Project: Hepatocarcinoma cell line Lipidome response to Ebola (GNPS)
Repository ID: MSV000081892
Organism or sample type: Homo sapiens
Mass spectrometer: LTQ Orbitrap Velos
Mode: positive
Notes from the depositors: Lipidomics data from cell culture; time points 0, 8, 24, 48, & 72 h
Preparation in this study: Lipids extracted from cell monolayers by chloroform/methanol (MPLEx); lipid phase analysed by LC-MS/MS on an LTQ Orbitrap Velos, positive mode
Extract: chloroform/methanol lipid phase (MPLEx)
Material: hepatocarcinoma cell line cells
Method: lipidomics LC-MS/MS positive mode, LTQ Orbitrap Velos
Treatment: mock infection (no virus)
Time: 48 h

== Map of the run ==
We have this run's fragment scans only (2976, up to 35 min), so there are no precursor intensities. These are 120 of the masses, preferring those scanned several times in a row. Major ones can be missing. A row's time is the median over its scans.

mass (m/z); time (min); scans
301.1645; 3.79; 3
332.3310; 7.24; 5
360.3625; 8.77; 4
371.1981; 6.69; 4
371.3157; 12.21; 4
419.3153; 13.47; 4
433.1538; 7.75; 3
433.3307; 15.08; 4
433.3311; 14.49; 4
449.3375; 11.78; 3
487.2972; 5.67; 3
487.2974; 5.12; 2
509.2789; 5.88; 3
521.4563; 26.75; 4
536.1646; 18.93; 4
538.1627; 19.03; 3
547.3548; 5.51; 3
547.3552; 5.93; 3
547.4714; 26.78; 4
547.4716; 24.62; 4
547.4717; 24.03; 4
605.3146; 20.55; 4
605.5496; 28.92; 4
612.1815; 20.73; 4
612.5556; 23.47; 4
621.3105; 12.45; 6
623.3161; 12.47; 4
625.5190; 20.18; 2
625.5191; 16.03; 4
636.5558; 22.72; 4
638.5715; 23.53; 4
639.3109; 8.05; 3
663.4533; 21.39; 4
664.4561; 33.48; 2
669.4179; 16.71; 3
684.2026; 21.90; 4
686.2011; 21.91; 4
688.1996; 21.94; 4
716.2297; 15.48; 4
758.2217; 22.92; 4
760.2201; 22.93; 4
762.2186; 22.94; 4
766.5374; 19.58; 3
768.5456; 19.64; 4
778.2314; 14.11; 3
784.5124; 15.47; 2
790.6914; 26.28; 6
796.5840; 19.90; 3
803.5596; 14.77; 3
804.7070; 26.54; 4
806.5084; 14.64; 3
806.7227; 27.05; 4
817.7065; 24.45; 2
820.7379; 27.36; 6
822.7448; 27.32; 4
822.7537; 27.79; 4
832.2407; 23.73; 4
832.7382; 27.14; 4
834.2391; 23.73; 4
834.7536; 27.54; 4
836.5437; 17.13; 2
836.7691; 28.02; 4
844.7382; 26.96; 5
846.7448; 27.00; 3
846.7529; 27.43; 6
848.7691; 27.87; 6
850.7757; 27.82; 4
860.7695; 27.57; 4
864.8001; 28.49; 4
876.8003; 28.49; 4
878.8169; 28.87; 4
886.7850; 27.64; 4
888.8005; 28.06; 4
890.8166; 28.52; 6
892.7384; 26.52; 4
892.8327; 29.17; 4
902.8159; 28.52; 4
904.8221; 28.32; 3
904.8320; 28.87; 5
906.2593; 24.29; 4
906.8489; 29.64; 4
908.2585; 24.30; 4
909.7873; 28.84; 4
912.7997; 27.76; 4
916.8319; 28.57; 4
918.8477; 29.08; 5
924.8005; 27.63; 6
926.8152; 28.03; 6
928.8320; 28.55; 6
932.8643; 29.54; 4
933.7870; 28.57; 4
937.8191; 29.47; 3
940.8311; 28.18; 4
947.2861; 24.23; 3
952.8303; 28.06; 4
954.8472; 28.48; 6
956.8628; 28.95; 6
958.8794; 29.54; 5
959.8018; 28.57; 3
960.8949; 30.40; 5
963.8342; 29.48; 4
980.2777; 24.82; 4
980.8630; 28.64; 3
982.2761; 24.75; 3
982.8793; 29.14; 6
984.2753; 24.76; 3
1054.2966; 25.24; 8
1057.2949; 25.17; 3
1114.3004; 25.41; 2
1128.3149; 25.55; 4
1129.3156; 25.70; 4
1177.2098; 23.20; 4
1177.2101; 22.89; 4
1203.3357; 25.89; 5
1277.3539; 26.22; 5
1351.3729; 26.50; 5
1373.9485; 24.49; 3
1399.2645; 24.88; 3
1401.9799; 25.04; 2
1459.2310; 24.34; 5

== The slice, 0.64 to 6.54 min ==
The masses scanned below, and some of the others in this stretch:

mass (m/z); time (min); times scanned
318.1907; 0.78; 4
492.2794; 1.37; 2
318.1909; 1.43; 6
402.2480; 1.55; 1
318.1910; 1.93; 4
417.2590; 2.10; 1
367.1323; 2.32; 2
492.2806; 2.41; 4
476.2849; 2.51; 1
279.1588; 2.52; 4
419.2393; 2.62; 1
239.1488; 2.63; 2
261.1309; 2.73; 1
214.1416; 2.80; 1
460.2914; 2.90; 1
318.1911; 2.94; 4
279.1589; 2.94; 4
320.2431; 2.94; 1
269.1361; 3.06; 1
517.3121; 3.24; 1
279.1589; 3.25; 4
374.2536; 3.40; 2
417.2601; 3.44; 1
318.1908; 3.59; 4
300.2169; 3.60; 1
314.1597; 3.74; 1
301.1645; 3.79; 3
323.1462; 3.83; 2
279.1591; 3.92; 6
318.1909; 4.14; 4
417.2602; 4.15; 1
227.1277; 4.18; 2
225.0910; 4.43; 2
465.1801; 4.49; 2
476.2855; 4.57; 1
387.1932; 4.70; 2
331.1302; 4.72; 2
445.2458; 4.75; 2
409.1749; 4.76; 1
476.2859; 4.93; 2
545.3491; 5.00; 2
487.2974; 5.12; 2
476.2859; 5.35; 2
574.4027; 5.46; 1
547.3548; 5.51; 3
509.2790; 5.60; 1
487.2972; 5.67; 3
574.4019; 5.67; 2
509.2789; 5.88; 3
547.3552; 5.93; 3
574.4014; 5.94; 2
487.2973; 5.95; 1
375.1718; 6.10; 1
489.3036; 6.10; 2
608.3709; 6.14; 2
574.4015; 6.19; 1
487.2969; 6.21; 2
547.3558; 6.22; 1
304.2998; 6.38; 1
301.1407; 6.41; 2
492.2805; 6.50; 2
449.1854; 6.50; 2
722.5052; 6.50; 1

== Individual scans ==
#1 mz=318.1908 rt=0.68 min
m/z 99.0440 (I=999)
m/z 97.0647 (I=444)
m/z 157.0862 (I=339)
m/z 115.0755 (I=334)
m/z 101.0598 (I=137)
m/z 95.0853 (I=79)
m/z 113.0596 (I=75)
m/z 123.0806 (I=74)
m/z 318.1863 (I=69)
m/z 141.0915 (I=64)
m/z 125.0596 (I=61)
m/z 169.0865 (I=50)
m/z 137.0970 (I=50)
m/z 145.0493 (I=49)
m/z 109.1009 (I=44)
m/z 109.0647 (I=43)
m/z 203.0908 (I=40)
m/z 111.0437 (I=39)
The ion is C15H28NO6+. Estimated probability 0.98.
Fragment ions: m/z 169.0865 C9H13O3+ | m/z 157.0862 C8H13O3+ | m/z 145.0493 C6H9O4+ | m/z 141.0915 C8H13O2+ | m/z 137.0970 C9H13O+ | m/z 125.0596 C7H9O2+ | m/z 123.0806 C8H11O+ | m/z 115.0755 C6H11O2+ | m/z 113.0596 C6H9O2+ | m/z 109.1009 C8H13+ | m/z 109.0647 C7H9O+ | m/z 101.0598 C5H9O2+ | m/z 99.0440 C5H7O2+ | m/z 97.0647 C6H9O+ | m/z 95.0853 C7H11+

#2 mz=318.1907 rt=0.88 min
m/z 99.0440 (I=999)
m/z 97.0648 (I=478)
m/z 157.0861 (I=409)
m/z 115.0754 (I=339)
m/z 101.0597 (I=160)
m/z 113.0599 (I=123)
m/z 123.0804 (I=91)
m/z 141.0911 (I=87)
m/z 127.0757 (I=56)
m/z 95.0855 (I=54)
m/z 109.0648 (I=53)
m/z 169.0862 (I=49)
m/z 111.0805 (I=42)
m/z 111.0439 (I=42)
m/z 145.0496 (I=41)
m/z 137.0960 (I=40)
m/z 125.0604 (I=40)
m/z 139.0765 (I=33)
C15H28NO6+; most likely C15H24O6 as [M+NH4]+. No structure assigned. Estimated probability 0.93.
Fragment ions: m/z 169.0862 C9H13O3+ | m/z 157.0861 C8H13O3+ | m/z 145.0496 C6H9O4+ | m/z 141.0911 C8H13O2+ | m/z 137.0960 C9H13O+ | m/z 127.0757 C7H11O2+ | m/z 123.0804 C8H11O+ | m/z 115.0754 C6H11O2+ | m/z 113.0599 C6H9O2+ | m/z 111.0805 C7H11O+ | m/z 111.0439 C6H7O2+ | m/z 109.0648 C7H9O+ | m/z 101.0597 C5H9O2+ | m/z 99.0440 C5H7O2+ | m/z 97.0648 C6H9O+ | m/z 95.0855 C7H11+

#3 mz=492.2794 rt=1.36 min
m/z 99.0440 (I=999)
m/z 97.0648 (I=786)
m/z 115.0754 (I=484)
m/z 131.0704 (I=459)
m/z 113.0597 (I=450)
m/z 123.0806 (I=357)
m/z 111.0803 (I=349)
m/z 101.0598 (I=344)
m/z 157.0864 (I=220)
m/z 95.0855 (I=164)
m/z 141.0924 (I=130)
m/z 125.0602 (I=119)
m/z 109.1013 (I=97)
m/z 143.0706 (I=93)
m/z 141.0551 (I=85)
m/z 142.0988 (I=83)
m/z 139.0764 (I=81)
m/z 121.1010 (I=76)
The ion is C23H42NO10+. Estimated probability 0.95.
Fragment ions: m/z 157.0864 C8H13O3+ | m/z 143.0706 C7H11O3+ | m/z 141.0551 C7H9O3+ | m/z 139.0764 C8H11O2+ | m/z 131.0704 C6H11O3+ | m/z 125.0602 C7H9O2+ | m/z 123.0806 C8H11O+ | m/z 121.1010 C9H13+ | m/z 115.0754 C6H11O2+ | m/z 113.0597 C6H9O2+ | m/z 111.0803 C7H11O+ | m/z 109.1013 C8H13+ | m/z 101.0598 C5H9O2+ | m/z 99.0440 C5H7O2+ | m/z 97.0648 C6H9O+ | m/z 95.0855 C7H11+

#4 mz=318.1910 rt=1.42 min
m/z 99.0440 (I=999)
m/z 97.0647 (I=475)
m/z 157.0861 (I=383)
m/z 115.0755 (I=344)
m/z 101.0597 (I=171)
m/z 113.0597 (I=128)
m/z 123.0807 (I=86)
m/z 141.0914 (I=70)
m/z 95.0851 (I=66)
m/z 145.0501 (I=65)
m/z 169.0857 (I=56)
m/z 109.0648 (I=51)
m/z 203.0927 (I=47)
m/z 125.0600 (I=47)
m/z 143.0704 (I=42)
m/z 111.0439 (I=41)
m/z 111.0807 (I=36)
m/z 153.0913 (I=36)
The ion is C15H28NO6+. Estimated probability 0.98.
Fragment ions: m/z 203.0927 C9H15O5+ | m/z 169.0857 C9H13O3+ | m/z 157.0861 C8H13O3+ | m/z 145.0501 C6H9O4+ | m/z 143.0704 C7H11O3+ | m/z 141.0914 C8H13O2+ | m/z 125.0600 C7H9O2+ | m/z 123.0807 C8H11O+ | m/z 115.0755 C6H11O2+ | m/z 113.0597 C6H9O2+ | m/z 111.0439 C6H7O2+ | m/z 109.0648 C7H9O+ | m/z 101.0597 C5H9O2+ | m/z 99.0440 C5H7O2+ | m/z 97.0647 C6H9O+ | m/z 95.0851 C7H11+

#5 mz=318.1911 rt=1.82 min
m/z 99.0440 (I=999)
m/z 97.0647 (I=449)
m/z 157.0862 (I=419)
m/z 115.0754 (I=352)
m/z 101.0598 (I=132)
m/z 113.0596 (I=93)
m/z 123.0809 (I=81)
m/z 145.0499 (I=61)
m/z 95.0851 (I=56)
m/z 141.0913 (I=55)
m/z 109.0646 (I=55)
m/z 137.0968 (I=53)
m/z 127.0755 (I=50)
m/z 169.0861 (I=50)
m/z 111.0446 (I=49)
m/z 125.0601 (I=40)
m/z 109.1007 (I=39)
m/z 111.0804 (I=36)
C15H28NO6+; most likely C15H24O6 as [M+NH4]+. No structure assigned. Estimated probability 0.93.
Fragment ions: m/z 169.0861 C9H13O3+ | m/z 157.0862 C8H13O3+ | m/z 145.0499 C6H9O4+ | m/z 141.0913 C8H13O2+ | m/z 137.0968 C9H13O+ | m/z 127.0755 C7H11O2+ | m/z 123.0809 C8H11O+ | m/z 115.0754 C6H11O2+ | m/z 113.0596 C6H9O2+ | m/z 111.0446 C6H7O2+ | m/z 109.0646 C7H9O+ | m/z 101.0598 C5H9O2+ | m/z 99.0440 C5H7O2+ | m/z 97.0647 C6H9O+ | m/z 95.0851 C7H11+

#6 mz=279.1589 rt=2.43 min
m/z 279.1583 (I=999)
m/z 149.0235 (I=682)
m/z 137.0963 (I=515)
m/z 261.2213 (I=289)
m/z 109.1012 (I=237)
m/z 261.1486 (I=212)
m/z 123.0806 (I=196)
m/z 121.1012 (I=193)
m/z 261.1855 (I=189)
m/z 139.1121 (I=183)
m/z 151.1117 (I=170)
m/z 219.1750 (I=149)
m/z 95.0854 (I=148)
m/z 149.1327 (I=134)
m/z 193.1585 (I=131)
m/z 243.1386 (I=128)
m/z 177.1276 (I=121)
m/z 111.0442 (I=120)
C16H23O4+; most likely C16H22O4 as [M+H]+. No structure assigned. Estimated probability 0.94.
Fragment ions: m/z 279.1583 C16H23O4+ precursor | m/z 261.1486 C16H21O3+ loss of H2O | m/z 243.1386 C16H19O2+ loss of 2 H2O | m/z 193.1585 C13H21O+ loss of C3H2O3 | m/z 177.1276 C12H17O+ | m/z 151.1117 C10H15O+ | m/z 149.1327 C11H17+ | m/z 149.0235 C8H5O3+ | m/z 139.1121 C9H15O+ | m/z 137.0963 C9H13O+ | m/z 123.0806 C8H11O+ | m/z 121.1012 C9H13+ | m/z 111.0442 C6H7O2+ | m/z 109.1012 C8H13+ | m/z 95.0854 C7H11+
Possible structures for C16H22O4 [M+H]+ (probability): 15% Dibutyl phthalate, CCCCOC(=O)c1ccccc1C(=O)OCCCC | 4% Octyl hydrogen phthalate, CCCCCCCCOC(=O)c1ccccc1C(=O)O | 81% other

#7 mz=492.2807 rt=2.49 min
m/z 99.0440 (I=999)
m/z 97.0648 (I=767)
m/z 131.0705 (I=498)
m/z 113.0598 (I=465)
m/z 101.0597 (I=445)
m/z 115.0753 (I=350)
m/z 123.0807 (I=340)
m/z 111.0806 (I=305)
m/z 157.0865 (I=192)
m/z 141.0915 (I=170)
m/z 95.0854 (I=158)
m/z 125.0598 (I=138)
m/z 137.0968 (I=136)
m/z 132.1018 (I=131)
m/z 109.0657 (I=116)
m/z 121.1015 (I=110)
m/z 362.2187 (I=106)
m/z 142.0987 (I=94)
The ion is C23H42NO10+. Estimated probability 0.95.
Fragment ions: m/z 362.2187 C17H32NO7+ | m/z 157.0865 C8H13O3+ | m/z 141.0915 C8H13O2+ | m/z 137.0968 C9H13O+ | m/z 131.0705 C6H11O3+ | m/z 125.0598 C7H9O2+ | m/z 123.0807 C8H11O+ | m/z 121.1015 C9H13+ | m/z 115.0753 C6H11O2+ | m/z 113.0598 C6H9O2+ | m/z 111.0806 C7H11O+ | m/z 109.0657 C7H9O+ | m/z 101.0597 C5H9O2+ | m/z 99.0440 C5H7O2+ | m/z 97.0648 C6H9O+ | m/z 95.0854 C7H11+

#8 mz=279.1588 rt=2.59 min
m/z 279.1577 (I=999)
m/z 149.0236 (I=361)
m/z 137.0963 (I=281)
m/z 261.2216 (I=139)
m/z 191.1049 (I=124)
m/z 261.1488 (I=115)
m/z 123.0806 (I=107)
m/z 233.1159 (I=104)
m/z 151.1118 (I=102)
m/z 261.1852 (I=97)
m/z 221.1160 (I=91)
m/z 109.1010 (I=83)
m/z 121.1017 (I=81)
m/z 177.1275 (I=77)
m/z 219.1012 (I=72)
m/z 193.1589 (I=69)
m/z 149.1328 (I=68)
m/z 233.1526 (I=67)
The ion is C16H23O4+. Estimated probability 1.00.
Fragment ions: m/z 279.1577 C16H23O4+ precursor | m/z 261.1488 C16H21O3+ loss of H2O | m/z 219.1012 C13H15O3+ loss of C3H8O | m/z 193.1589 C13H21O+ loss of C3H2O3 | m/z 177.1275 C12H17O+ | m/z 151.1118 C10H15O+ | m/z 149.1328 C11H17+ | m/z 149.0236 C8H5O3+ | m/z 137.0963 C9H13O+ | m/z 123.0806 C8H11O+ | m/z 121.1017 C9H13+ | m/z 109.1010 C8H13+
Possible structures for C16H22O4 [M+H]+ (probability): 12% Dibutyl phthalate, CCCCOC(=O)c1ccccc1C(=O)OCCCC | 3% Octyl hydrogen phthalate, CCCCCCCCOC(=O)c1ccccc1C(=O)O | 85% other

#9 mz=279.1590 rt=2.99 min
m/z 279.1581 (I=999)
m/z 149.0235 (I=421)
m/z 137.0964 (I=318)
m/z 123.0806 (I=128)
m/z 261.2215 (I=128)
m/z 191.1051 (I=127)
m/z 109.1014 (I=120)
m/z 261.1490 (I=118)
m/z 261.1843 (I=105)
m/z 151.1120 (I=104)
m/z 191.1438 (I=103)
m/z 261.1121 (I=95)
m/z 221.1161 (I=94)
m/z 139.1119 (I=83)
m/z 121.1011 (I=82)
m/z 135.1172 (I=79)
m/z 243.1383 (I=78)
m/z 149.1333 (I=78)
C16H23O4+; most likely C16H22O4 as [M+H]+. No structure assigned. Estimated probability 0.95.
Fragment ions: m/z 279.1581 C16H23O4+ precursor | m/z 261.1490 C16H21O3+ loss of H2O | m/z 243.1383 C16H19O2+ loss of 2 H2O | m/z 191.1438 C13H19O+ loss of C3H4O3 | m/z 151.1120 C10H15O+ | m/z 149.1333 C11H17+ | m/z 149.0235 C8H5O3+ | m/z 139.1119 C9H15O+ | m/z 137.0964 C9H13O+ | m/z 135.1172 C10H15+ | m/z 123.0806 C8H11O+ | m/z 121.1011 C9H13+ | m/z 109.1014 C8H13+
Possible structures for C16H22O4 [M+H]+ (probability): 20% Dibutyl phthalate, CCCCOC(=O)c1ccccc1C(=O)OCCCC | 80% other

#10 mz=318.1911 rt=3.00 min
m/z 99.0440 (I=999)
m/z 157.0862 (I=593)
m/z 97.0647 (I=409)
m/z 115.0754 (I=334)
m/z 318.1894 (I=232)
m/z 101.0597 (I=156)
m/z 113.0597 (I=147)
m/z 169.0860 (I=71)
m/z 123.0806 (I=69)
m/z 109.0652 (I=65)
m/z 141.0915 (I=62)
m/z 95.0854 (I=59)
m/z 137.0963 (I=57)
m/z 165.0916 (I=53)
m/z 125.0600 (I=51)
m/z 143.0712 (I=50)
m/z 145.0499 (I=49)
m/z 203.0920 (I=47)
The ion is C15H28NO6+. Estimated probability 0.99.
Fragment ions: m/z 318.1894 C15H28NO6+ precursor | m/z 203.0920 C9H15O5+ | m/z 169.0860 C9H13O3+ | m/z 165.0916 C10H13O2+ | m/z 157.0862 C8H13O3+ | m/z 145.0499 C6H9O4+ | m/z 143.0712 C7H11O3+ | m/z 141.0915 C8H13O2+ | m/z 137.0963 C9H13O+ | m/z 125.0600 C7H9O2+ | m/z 123.0806 C8H11O+ | m/z 115.0754 C6H11O2+ | m/z 113.0597 C6H9O2+ | m/z 109.0652 C7H9O+ | m/z 101.0597 C5H9O2+ | m/z 99.0440 C5H7O2+ | m/z 97.0647 C6H9O+ | m/z 95.0854 C7H11+

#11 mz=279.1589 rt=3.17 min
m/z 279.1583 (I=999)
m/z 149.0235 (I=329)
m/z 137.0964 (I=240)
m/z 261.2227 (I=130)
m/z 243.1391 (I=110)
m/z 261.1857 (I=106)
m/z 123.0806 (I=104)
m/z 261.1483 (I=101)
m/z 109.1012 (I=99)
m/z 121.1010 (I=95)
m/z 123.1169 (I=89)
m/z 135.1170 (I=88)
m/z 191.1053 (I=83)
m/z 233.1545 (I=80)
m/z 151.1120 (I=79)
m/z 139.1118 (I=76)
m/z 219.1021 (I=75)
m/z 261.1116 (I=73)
C16H23O4+; most likely C16H22O4 as [M+H]+. No structure assigned. Estimated probability 0.92.
Fragment ions: m/z 279.1583 C16H23O4+ precursor | m/z 261.1483 C16H21O3+ loss of H2O | m/z 243.1391 C16H19O2+ loss of 2 H2O | m/z 233.1545 C15H21O2+ loss of CH2O2 | m/z 219.1021 C13H15O3+ loss of C3H8O | m/z 151.1120 C10H15O+ | m/z 149.0235 C8H5O3+ | m/z 139.1118 C9H15O+ | m/z 137.0964 C9H13O+ | m/z 135.1170 C10H15+ | m/z 123.1169 C9H15+ | m/z 123.0806 C8H11O+ | m/z 121.1010 C9H13+ | m/z 109.1012 C8H13+
Possible structures for C16H22O4 [M+H]+ (probability): 17% Dibutyl phthalate, CCCCOC(=O)c1ccccc1C(=O)OCCCC | 83% other

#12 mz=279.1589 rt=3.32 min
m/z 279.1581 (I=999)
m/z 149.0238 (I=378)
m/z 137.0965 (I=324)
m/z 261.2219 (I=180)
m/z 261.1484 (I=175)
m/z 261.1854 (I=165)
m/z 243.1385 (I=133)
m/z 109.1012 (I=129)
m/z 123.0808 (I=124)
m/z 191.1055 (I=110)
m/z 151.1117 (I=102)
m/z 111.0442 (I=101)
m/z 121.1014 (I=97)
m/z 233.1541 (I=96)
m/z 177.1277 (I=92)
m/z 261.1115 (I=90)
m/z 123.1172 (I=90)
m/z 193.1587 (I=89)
C16H23O4+; most likely C16H22O4 as [M+H]+. No structure assigned. Estimated probability 0.94.
Fragment ions: m/z 279.1581 C16H23O4+ precursor | m/z 261.1484 C16H21O3+ loss of H2O | m/z 243.1385 C16H19O2+ loss of 2 H2O | m/z 233.1541 C15H21O2+ loss of CH2O2 | m/z 193.1587 C13H21O+ loss of C3H2O3 | m/z 177.1277 C12H17O+ | m/z 151.1117 C10H15O+ | m/z 149.0238 C8H5O3+ | m/z 137.0965 C9H13O+ | m/z 123.1172 C9H15+ | m/z 123.0808 C8H11O+ | m/z 121.1014 C9H13+ | m/z 111.0442 C6H7O2+ | m/z 109.1012 C8H13+
Possible structures for C16H22O4 [M+H]+ (probability): 12% Dibutyl phthalate, CCCCOC(=O)c1ccccc1C(=O)OCCCC | 88% other

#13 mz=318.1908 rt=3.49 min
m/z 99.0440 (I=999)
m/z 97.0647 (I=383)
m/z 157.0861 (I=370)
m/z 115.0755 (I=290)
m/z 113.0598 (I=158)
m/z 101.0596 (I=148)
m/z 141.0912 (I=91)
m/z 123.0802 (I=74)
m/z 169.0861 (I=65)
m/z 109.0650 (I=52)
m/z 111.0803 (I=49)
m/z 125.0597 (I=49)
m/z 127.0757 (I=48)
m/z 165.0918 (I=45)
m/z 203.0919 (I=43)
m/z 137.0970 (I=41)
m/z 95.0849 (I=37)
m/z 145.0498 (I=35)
C15H28NO6+; most likely C15H24O6 as [M+NH4]+. No structure assigned. Estimated probability 0.93.
Fragment ions: m/z 203.0919 C9H15O5+ | m/z 169.0861 C9H13O3+ | m/z 165.0918 C10H13O2+ | m/z 157.0861 C8H13O3+ | m/z 141.0912 C8H13O2+ | m/z 137.0970 C9H13O+ | m/z 127.0757 C7H11O2+ | m/z 125.0597 C7H9O2+ | m/z 123.0802 C8H11O+ | m/z 115.0755 C6H11O2+ | m/z 113.0598 C6H9O2+ | m/z 111.0803 C7H11O+ | m/z 109.0650 C7H9O+ | m/z 101.0596 C5H9O2+ | m/z 99.0440 C5H7O2+ | m/z 97.0647 C6H9O+

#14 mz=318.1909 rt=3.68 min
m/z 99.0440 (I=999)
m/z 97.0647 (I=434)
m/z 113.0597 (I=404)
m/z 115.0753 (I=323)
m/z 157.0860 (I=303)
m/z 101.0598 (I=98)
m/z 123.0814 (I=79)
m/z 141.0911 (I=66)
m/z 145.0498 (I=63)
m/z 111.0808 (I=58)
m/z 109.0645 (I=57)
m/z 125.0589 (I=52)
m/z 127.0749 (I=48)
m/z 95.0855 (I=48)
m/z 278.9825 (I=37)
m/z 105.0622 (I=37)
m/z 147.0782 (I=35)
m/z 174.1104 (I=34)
C15H28NO6+; most likely C15H24O6 as [M+NH4]+. No structure assigned. Estimated probability 0.92.
Fragment ions: m/z 157.0860 C8H13O3+ | m/z 145.0498 C6H9O4+ | m/z 141.0911 C8H13O2+ | m/z 127.0749 C7H11O2+ | m/z 123.0814 C8H11O+ | m/z 115.0753 C6H11O2+ | m/z 113.0597 C6H9O2+ | m/z 111.0808 C7H11O+ | m/z 109.0645 C7H9O+ | m/z 101.0598 C5H9O2+ | m/z 99.0440 C5H7O2+ | m/z 97.0647 C6H9O+ | m/z 95.0855 C7H11+

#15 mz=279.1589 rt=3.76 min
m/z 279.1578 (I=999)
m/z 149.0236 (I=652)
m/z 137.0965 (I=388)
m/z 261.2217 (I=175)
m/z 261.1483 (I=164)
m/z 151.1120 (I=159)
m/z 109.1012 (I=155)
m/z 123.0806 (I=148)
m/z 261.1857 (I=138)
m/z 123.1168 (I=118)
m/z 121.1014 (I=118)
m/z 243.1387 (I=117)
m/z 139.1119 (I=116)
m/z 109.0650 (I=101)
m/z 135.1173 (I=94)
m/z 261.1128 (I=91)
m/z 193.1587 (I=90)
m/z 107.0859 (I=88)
The ion is C16H23O4+. Estimated probability 1.00. Class: Benzene and substituted derivatives.
Fragment ions: m/z 279.1578 C16H23O4+ precursor | m/z 261.1483 C16H21O3+ loss of H2O | m/z 243.1387 C16H19O2+ loss of 2 H2O | m/z 193.1587 C13H21O+ loss of C3H2O3 | m/z 151.1120 C10H15O+ | m/z 149.0236 C8H5O3+ | m/z 139.1119 C9H15O+ | m/z 137.0965 C9H13O+ | m/z 135.1173 C10H15+ | m/z 123.1168 C9H15+ | m/z 123.0806 C8H11O+ | m/z 121.1014 C9H13+ | m/z 109.1012 C8H13+ | m/z 109.0650 C7H9O+ | m/z 107.0859 C8H11+

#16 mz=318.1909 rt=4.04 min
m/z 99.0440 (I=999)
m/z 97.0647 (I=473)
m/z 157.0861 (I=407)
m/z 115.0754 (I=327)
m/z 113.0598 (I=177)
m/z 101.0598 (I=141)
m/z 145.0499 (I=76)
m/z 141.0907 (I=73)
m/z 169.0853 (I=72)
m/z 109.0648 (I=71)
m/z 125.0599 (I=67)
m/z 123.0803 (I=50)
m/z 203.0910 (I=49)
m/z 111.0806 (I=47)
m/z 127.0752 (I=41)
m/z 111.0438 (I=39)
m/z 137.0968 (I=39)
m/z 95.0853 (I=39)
C15H28NO6+; most likely C15H24O6 as [M+NH4]+. No structure assigned. Estimated probability 0.93.
Fragment ions: m/z 203.0910 C9H15O5+ | m/z 169.0853 C9H13O3+ | m/z 157.0861 C8H13O3+ | m/z 145.0499 C6H9O4+ | m/z 141.0907 C8H13O2+ | m/z 127.0752 C7H11O2+ | m/z 125.0599 C7H9O2+ | m/z 123.0803 C8H11O+ | m/z 115.0754 C6H11O2+ | m/z 113.0598 C6H9O2+ | m/z 111.0806 C7H11O+ | m/z 109.0648 C7H9O+ | m/z 101.0598 C5H9O2+ | m/z 99.0440 C5H7O2+ | m/z 97.0647 C6H9O+

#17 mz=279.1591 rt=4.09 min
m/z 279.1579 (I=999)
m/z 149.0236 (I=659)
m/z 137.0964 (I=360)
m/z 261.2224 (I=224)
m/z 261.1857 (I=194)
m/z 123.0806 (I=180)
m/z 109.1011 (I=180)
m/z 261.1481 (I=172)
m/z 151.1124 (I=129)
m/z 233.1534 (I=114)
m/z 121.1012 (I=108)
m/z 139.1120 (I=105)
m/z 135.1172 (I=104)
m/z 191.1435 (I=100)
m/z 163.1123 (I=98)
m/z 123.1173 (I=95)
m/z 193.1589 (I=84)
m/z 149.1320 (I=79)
C16H23O4+; most likely C16H22O4 as [M+H]+. No structure assigned. Estimated probability 0.90. Class: Benzene and substituted derivatives.
Fragment ions: m/z 279.1579 C16H23O4+ precursor | m/z 261.1481 C16H21O3+ loss of H2O | m/z 233.1534 C15H21O2+ loss of CH2O2 | m/z 193.1589 C13H21O+ loss of C3H2O3 | m/z 191.1435 C13H19O+ loss of C3H4O3 | m/z 163.1123 C11H15O+ | m/z 151.1124 C10H15O+ | m/z 149.1320 C11H17+ | m/z 149.0236 C8H5O3+ | m/z 139.1120 C9H15O+ | m/z 137.0964 C9H13O+ | m/z 135.1172 C10H15+ | m/z 123.1173 C9H15+ | m/z 123.0806 C8H11O+ | m/z 121.1012 C9H13+ | m/z 109.1011 C8H13+

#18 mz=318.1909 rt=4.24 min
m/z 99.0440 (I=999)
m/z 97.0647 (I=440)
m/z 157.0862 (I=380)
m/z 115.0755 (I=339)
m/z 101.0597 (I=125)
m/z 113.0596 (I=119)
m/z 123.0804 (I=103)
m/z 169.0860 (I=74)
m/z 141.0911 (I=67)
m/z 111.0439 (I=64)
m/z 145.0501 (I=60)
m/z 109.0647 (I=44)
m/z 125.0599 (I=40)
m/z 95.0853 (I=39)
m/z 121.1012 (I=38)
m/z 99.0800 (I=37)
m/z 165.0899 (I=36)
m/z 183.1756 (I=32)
The ion is C15H28NO6+. Estimated probability 0.98.
Fragment ions: m/z 169.0860 C9H13O3+ | m/z 157.0862 C8H13O3+ | m/z 145.0501 C6H9O4+ | m/z 141.0911 C8H13O2+ | m/z 125.0599 C7H9O2+ | m/z 123.0804 C8H11O+ | m/z 115.0755 C6H11O2+ | m/z 113.0596 C6H9O2+ | m/z 111.0439 C6H7O2+ | m/z 109.0647 C7H9O+ | m/z 101.0597 C5H9O2+ | m/z 99.0440 C5H7O2+ | m/z 97.0647 C6H9O+

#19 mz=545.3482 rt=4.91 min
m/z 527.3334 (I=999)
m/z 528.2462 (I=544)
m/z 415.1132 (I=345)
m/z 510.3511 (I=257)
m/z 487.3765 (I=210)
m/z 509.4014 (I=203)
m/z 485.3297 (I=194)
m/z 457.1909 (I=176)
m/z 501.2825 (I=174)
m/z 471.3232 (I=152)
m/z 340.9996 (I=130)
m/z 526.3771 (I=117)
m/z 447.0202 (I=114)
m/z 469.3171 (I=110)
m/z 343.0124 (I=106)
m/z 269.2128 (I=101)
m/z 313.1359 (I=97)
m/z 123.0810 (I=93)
Mass differences fit C2H4O2 to 485.3297. Fragments with one fitting formula: 123.0810 C8H11O+.

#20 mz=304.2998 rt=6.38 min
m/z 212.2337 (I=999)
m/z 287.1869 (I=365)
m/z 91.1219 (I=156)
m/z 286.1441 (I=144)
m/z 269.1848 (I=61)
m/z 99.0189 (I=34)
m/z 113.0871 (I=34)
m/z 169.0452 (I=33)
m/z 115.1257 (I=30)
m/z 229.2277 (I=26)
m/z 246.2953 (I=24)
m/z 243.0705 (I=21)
Best ion formula, uncertain: C21H38N+. Some main peaks are unassigned, so the spectrum may be mixed.

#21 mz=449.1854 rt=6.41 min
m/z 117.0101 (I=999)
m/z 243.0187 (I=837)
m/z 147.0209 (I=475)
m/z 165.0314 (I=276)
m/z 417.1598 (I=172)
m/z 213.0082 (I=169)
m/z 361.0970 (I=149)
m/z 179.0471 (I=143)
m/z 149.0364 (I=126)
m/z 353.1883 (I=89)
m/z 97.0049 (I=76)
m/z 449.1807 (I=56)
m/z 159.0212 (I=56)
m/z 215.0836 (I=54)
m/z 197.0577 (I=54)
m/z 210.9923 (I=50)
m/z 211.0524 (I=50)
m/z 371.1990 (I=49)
Best ion formula, uncertain: C20H35O7P2+. Estimated probability 0.58.
Fragment ions: m/z 449.1807 C20H35O7P2+ precursor | m/z 417.1598 C19H31O6P2+ loss of CH4O | m/z 361.0970 C15H23O6P2+ loss of C5H12O | m/z 353.1883 C19H30O4P+ loss of CH5O3P | m/z 243.0187 C6H13O6P2+ | m/z 215.0836 C10H16O3P+ | m/z 213.0082 C5H11O5P2+ | m/z 211.0524 C10H12O3P+ | m/z 210.9923 C5H9O5P2+ | m/z 179.0471 C6H12O4P+ | m/z 165.0314 C5H10O4P+ | m/z 159.0212 C6H8O3P+ | m/z 149.0364 C5H10O3P+ | m/z 147.0209 C5H8O3P+ | m/z 97.0049 CH6O3P+

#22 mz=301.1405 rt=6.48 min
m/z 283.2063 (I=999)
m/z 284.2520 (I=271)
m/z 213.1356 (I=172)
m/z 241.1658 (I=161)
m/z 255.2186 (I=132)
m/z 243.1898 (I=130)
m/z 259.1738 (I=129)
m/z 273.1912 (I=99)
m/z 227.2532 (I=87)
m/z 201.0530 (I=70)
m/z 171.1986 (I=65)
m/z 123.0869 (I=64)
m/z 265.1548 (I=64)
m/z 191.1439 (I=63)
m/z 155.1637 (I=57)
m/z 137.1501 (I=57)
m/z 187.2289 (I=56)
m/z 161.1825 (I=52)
Best ion formula, uncertain: C16H22NaO4+. A better scan would help confirm this. Some main peaks are unassigned, so the spectrum may be mixed.

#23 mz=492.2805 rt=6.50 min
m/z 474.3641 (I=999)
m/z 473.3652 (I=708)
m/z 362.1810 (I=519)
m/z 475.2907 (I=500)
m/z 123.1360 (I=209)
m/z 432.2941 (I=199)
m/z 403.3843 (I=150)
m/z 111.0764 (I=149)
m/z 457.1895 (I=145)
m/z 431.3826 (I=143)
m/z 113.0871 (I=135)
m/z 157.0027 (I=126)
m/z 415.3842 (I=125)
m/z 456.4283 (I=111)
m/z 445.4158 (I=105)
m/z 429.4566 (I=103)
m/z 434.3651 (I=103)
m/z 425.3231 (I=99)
The ion is C23H42NO10+. A better scan would help confirm this. Some main peaks are unassigned, so the spectrum may be mixed.

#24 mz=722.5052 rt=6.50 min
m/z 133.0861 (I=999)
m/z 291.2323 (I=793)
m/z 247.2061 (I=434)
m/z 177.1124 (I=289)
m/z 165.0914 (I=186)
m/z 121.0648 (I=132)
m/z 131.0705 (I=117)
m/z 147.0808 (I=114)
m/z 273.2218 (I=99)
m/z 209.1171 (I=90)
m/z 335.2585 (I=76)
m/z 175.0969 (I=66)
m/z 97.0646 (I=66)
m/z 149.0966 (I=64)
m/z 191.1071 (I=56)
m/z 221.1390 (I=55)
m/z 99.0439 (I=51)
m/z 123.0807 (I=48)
Tentatively CCCCCCCCCc1ccc(OCCOCCOCCOCCOCCOCCOCCOCCOCCOCCOCCO)cc1 or a related isomer (C37H68O12, [M+NH4]+). Estimated probability 0.53. Class: Phenol ethers.
Fragment ions: m/z 335.2585 C21H35O3+ | m/z 291.2323 C19H31O2+ | m/z 273.2218 C19H29O+ | m/z 247.2061 C17H27O+ | m/z 221.1390 C10H21O5+ | m/z 209.1171 C12H17O3+ | m/z 191.1071 C12H15O2+ | m/z 177.1124 C8H17O4+ | m/z 175.0969 C8H15O4+ | m/z 165.0914 C10H13O2+ | m/z 149.0966 C10H13O+ | m/z 147.0808 C10H11O+ | m/z 133.0861 C6H13O3+ | m/z 131.0705 C6H11O3+ | m/z 123.0807 C8H11O+ | m/z 121.0648 C8H9O+ | m/z 99.0439 C5H7O2+ | m/z 97.0646 C6H9O+
Possible structures for C37H68O12 [M+NH4]+ (probability): 39% CCCCCCCCCc1ccc(OCCOCCOCCOCCOCCOCCOCCOCCOCCOCCOCCO)cc1 | 5% CCCCCCC(C)(C)c1ccc(OCCOCCOCCOCCOCCOCCOCCOCCOCCOCCOCCO)cc1 | 5% CCC(C)CCC(CC)c1ccc(OCCOCCOCCOCCOCCOCCOCCOCCOCCOCCOCCO)cc1 | 4% CCCCCC(C)(CC)c1ccc(OCCOCCOCCOCCOCCOCCOCCOCCOCCOCCOCCO)cc1 | 47% other

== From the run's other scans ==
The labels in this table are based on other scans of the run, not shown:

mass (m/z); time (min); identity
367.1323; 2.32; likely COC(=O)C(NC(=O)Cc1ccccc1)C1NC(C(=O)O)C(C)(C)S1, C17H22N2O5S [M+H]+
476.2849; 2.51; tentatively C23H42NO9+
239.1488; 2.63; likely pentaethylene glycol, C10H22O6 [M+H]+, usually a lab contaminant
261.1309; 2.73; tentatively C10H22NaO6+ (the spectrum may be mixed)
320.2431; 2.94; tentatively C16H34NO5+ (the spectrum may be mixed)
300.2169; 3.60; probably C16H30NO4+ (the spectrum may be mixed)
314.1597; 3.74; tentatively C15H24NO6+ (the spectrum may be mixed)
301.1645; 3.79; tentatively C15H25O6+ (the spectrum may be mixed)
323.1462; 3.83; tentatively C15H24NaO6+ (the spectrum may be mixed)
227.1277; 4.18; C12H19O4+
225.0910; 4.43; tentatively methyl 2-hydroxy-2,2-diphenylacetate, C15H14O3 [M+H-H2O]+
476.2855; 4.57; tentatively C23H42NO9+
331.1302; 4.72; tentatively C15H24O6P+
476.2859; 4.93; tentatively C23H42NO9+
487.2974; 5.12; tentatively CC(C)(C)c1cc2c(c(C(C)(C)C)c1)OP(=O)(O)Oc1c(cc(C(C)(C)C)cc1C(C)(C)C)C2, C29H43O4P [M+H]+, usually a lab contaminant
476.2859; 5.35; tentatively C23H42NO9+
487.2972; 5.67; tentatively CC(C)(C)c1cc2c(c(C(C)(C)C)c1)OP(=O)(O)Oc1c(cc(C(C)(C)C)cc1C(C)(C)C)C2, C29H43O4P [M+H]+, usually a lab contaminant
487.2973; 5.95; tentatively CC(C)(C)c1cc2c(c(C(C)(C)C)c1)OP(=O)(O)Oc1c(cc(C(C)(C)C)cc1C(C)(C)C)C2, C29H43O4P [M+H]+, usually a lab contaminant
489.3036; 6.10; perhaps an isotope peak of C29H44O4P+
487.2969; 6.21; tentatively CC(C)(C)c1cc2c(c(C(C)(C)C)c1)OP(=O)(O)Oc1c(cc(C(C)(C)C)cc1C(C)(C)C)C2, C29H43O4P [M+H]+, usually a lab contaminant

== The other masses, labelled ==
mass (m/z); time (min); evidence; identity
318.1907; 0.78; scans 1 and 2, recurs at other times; probably C15H24O6 [M+NH4]+ (perhaps background, or a peak's tail)
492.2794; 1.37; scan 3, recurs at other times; C23H42NO10+ (perhaps background, or a peak's tail)
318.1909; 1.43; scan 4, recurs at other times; C15H28NO6+ (perhaps background, or a peak's tail)
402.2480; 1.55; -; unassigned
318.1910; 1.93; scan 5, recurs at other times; probably C15H24O6 [M+NH4]+ (perhaps background, or a peak's tail)
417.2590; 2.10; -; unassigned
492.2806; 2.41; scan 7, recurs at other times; C23H42NO10+ (perhaps background, or a peak's tail)
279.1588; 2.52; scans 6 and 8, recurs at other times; probably C16H22O4 [M+H]+ (perhaps background, or a peak's tail)
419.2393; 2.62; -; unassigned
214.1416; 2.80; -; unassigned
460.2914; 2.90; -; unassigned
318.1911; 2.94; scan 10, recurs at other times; C15H28NO6+ (perhaps background, or a peak's tail)
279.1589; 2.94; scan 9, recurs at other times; probably C16H22O4 [M+H]+ (perhaps background, or a peak's tail)
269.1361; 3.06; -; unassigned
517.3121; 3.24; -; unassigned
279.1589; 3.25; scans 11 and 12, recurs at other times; probably C16H22O4 [M+H]+ (perhaps background, or a peak's tail)
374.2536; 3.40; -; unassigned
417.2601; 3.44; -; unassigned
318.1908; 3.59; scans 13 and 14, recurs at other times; probably C15H24O6 [M+NH4]+ (perhaps background, or a peak's tail)
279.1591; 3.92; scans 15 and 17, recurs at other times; probably C16H22O4 [M+H]+ (perhaps background, or a peak's tail)
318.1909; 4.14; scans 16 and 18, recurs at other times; probably C15H24O6 [M+NH4]+ (perhaps background, or a peak's tail)
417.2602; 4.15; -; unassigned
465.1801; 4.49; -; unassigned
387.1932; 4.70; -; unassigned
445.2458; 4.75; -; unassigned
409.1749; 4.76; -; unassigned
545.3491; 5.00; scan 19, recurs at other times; unassigned (perhaps background, or a peak's tail)
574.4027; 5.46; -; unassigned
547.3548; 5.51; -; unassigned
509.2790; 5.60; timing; probably [M+Na]+ of the molecule that gives 487.2972 (C29H43O4P), usually a lab contaminant
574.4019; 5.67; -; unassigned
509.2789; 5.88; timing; probably [M+Na]+ of the molecule that gives 487.2973 (C29H43O4P), usually a lab contaminant
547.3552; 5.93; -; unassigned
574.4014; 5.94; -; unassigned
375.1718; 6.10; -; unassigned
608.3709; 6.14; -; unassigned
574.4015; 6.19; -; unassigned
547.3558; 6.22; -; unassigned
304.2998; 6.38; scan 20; tentatively C21H38N+ (the spectrum may be mixed)
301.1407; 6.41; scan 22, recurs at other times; tentatively C16H22NaO4+ (the spectrum may be mixed) (perhaps background, or a peak's tail)
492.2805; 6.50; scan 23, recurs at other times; probably C23H42NO10+ (the spectrum may be mixed) (perhaps background, or a peak's tail)
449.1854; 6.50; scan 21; tentatively C20H35O7P2+
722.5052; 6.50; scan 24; tentatively CCCCCCCCCc1ccc(OCCOCCOCCOCCOCCOCCOCCOCCOCCOCCOCCO)cc1 or an isomer, C37H68O12 [M+NH4]+, usually a lab contaminant

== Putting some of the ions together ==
- At 5.67 min, 2 masses probably come from one molecule, tentatively CC(C)(C)c1cc2c(c(C(C)(C)C)c1)OP(=O)(O)Oc1c(cc(C(C)(C)C)cc1C(C)(C)C)C2 (C29H43O4P), usually a lab contaminant: 487.2972 [M+H]+ and 509.2790 [M+Na]+.
- At 5.95 min, 2 masses probably come from one molecule, tentatively CC(C)(C)c1cc2c(c(C(C)(C)C)c1)OP(=O)(O)Oc1c(cc(C(C)(C)C)cc1C(C)(C)C)C2 (C29H43O4P), usually a lab contaminant: 487.2973 [M+H]+ and 509.2789 [M+Na]+.